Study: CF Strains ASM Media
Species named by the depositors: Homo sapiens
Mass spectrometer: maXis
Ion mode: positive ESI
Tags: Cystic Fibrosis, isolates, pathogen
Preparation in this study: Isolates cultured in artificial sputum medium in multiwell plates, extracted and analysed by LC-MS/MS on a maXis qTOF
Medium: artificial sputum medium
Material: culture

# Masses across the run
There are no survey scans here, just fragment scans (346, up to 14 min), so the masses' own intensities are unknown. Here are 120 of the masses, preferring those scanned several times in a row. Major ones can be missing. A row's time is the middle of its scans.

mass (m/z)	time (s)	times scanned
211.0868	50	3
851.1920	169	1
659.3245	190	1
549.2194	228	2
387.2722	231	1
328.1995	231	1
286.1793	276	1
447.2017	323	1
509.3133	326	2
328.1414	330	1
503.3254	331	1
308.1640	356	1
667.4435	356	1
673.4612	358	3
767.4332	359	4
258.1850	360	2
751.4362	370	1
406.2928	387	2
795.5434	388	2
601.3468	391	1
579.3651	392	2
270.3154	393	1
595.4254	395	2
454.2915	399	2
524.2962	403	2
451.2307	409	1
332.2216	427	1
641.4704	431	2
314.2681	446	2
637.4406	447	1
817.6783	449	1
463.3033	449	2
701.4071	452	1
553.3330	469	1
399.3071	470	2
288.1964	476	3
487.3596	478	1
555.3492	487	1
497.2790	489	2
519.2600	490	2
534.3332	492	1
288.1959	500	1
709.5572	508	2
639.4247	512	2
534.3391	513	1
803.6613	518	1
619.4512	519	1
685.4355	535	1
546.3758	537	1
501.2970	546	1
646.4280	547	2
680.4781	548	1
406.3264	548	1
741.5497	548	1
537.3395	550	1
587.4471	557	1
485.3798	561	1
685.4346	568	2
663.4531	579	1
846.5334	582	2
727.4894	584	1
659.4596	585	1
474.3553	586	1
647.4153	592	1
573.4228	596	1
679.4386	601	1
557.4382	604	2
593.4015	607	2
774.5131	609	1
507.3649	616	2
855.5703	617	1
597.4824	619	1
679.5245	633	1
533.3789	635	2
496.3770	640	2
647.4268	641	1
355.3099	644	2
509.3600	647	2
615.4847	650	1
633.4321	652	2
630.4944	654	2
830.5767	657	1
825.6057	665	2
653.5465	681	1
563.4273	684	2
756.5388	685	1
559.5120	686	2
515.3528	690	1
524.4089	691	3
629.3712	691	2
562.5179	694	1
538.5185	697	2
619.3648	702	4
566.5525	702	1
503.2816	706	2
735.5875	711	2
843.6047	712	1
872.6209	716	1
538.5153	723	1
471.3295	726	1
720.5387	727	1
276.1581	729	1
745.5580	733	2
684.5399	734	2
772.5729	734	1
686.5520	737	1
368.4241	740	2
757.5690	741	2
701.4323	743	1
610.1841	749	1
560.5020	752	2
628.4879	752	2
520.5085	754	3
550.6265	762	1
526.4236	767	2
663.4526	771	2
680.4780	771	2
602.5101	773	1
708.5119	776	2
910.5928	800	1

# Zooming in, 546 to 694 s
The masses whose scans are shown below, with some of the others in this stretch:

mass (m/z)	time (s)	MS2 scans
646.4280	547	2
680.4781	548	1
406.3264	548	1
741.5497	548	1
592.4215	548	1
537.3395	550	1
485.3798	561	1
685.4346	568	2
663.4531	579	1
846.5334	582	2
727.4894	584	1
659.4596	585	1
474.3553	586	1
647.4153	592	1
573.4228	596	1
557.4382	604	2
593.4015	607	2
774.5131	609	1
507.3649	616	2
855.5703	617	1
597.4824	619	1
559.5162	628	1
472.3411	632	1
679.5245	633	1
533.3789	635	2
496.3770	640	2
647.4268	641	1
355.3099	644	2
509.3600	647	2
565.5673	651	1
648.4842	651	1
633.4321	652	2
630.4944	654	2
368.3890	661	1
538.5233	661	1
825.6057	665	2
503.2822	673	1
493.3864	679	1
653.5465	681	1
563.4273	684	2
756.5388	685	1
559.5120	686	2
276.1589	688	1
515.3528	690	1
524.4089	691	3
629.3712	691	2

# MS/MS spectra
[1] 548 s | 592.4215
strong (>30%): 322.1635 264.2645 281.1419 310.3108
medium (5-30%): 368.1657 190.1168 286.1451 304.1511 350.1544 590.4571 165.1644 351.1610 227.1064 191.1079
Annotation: Fragments with one fitting formula: 165.1644 C12H21+. No confident formula. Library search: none.

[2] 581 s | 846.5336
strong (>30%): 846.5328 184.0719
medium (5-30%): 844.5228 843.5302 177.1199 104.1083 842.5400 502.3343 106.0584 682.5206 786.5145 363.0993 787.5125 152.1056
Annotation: Mass differences fit C2H4O2 to 786.5145. Fragments with one fitting formula: 104.1083 C5H14NO+. Possible markers: 104.1083 (choline). No confident formula. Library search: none.

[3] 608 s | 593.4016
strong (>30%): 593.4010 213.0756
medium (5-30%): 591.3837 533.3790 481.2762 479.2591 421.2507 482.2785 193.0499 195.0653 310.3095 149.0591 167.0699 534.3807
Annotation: Tentatively tris(2-ethylhexyl) 2-acetyloxypropane-1,2,3-tricarboxylate, CCCCC(CC)COC(=O)CC(CC(=O)OCC(CC)CCCC)(OC(C)=O)C(=O)OCC(CC)CCCC (C32H58O8, [M+Na]+). (p = 0.54). Likely class: Carboxylic acids and derivatives.
Assigned peaks: 593.4010 = precursor; 533.3790 = C30H54NaO6+ (loss of C2H4O2); 481.2762 = C24H42NaO8+; 479.2591 = C24H40NaO8+; 213.0756 = C10H13O5+; 195.0653 = C10H11O4+; 193.0499 = C10H9O4+; 167.0699 = C9H11O3+; 149.0591 = C9H9O2+
Possible structures for C32H58O8 [M+Na]+ (probability): tris(2-ethylhexyl) 2-acetyloxypropane-1,2,3-tricarboxylate, CCCCC(CC)COC(=O)CC(CC(=O)OCC(CC)CCCC)(OC(C)=O)C(=O)OCC(CC)CCCC: 0.54; CC(=O)OC(CC(=O)OCCCCCC(C)C)(CC(=O)OCCCCCC(C)C)C(=O)OCCCCCC(C)C: 0.06; none of these: 0.40

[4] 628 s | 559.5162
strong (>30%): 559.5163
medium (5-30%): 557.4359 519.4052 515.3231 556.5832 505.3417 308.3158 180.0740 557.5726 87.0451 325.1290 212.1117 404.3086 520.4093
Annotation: Ion formula probably C34H68N2NaO2+. This ion alone may not settle the call.

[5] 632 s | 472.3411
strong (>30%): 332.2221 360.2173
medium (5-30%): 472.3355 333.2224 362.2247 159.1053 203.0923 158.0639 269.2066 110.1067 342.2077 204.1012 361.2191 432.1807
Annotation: No confident formula. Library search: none.

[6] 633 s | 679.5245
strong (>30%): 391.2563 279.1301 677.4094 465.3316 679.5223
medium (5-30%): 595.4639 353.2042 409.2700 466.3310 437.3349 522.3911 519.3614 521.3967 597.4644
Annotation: No confident formula. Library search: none.

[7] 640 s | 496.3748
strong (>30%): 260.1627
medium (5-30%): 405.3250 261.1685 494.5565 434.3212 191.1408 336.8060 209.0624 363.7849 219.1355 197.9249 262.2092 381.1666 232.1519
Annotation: Ion formula probably C27H50N3O5+. (p = 0.58).
Assigned peaks: 219.1355 = C9H19N2O4+

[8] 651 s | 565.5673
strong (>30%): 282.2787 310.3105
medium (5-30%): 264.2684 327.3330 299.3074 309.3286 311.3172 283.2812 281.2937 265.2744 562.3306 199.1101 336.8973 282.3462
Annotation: Ion formula probably C36H73N2O2+. (p = 0.58).
Assigned peaks: 310.3105 = C20H40NO+; 309.3286 = C20H41N2+; 299.3074 = C18H39N2O+; 282.2787 = C18H36NO+; 281.2937 = C18H37N2+; 264.2684 = C18H34N+
Possible structures for C36H72N2O2 [M+H]+ (probability): N-[2-(hexadecanoylamino)ethyl]octadecanamide, CCCCCCCCCCCCCCCCCC(=O)NCCNC(=O)CCCCCCCCCCCCCCC: 0.29; N-[4-(hexadecanoylamino)butyl]hexadecanamide, CCCCCCCCCCCCCCCC(=O)NCCCCNC(=O)CCCCCCCCCCCCCCC: 0.08; none of these: 0.63

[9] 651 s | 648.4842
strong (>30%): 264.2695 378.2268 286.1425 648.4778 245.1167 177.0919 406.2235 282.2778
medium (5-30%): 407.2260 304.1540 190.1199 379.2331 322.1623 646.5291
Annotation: Ion formula probably C38H66NO7+. (p = 0.58).
Assigned peaks: 648.4778 = precursor; 406.2235 = C22H32NO6+; 378.2268 = C21H32NO5+; 322.1623 = C17H24NO5+; 304.1540 = C17H22NO4+; 286.1425 = C17H20NO3+; 282.2778 = C18H36NO+; 264.2695 = C18H34N+; 245.1167 = C15H17O3+; 177.0919 = C11H13O2+

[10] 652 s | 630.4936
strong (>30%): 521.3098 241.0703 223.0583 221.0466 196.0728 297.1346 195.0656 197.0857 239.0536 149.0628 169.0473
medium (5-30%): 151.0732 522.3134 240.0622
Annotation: Ion formula probably C35H68NO8+.

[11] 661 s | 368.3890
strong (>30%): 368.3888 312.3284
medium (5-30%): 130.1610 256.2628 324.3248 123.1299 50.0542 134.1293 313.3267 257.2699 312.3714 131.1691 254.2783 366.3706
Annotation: Ion formula probably C24H50NO+.

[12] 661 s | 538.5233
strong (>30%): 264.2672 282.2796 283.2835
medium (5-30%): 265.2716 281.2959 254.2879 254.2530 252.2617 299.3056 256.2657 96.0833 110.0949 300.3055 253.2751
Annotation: Probably Cer 34:1;O2, C34H67NO3, as [M+H]+. (p = 0.79).
Assigned peaks: 282.2796 = C18H36NO+; 264.2672 = C18H34N+; 256.2657 = C16H34NO+

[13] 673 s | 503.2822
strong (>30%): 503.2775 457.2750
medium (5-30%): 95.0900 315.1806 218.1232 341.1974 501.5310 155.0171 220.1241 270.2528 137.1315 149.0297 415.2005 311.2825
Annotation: Mass differences fit CH2O2 to 457.2750. No confident formula. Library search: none.

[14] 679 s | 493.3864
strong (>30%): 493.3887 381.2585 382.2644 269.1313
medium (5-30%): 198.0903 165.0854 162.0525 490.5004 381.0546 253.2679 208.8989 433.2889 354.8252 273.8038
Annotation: Ion formula probably C28H54NaO5+. A better scan would help confirm this.

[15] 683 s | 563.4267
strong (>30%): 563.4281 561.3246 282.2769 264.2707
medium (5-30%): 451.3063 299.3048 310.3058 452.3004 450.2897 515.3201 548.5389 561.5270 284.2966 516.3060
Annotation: Ion formula probably C29H59N2O8+.

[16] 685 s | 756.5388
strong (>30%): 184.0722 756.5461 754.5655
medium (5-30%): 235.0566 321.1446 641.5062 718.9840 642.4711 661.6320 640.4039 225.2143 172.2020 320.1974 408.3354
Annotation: No confident formula. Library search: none.

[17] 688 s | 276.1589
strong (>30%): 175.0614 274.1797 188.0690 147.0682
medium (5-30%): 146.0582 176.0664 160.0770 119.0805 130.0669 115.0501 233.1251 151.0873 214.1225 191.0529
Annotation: Ion C16H22NO3+, likely [M+H]+ of C16H21NO3; structure open.

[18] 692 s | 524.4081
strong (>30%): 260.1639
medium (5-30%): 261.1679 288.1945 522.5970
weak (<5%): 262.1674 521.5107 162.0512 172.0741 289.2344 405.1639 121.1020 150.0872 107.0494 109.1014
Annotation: Ion formula probably C34H54NO3+. A better scan would help confirm this. (p = 0.80).
Assigned peaks: 288.1945 = C18H26NO2+; 260.1639 = C16H22NO2+

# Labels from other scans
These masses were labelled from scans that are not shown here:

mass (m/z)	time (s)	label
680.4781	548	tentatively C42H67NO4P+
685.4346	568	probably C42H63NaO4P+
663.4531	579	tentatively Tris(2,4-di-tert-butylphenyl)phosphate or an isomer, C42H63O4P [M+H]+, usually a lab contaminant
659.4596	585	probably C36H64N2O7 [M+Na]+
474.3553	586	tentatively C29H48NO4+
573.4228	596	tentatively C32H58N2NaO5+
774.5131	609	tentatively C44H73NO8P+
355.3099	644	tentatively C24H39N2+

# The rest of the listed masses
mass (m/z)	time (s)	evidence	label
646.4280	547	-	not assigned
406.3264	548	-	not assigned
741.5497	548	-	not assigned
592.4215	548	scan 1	not assigned
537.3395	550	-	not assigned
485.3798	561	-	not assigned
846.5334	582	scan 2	not assigned
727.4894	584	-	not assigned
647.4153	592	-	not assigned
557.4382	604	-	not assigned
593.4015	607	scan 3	tentatively tris(2-ethylhexyl) 2-acetyloxypropane-1,2,3-tricarboxylate, C32H58O8 [M+Na]+, usually a lab contaminant
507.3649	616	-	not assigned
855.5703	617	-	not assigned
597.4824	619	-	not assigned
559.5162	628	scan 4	tentatively C34H68N2NaO2+
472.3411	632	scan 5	not assigned
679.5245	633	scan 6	not assigned
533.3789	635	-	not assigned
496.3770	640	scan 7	tentatively C27H50N3O5+
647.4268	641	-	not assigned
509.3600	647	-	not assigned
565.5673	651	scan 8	tentatively C36H73N2O2+
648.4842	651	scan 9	tentatively C38H66NO7+
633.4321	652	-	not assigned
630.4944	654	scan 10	tentatively C35H68NO8+
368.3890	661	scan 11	tentatively C24H50NO+
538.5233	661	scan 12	likely Cer 34:1;O2, C34H67NO3 [M+H]+
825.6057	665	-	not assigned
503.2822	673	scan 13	not assigned
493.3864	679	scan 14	tentatively C28H54NaO5+
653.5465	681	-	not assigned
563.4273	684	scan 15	tentatively C29H59N2O8+
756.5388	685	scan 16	not assigned
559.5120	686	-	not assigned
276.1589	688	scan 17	probably C16H21NO3 [M+H]+
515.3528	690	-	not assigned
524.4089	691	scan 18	tentatively C34H54NO3+
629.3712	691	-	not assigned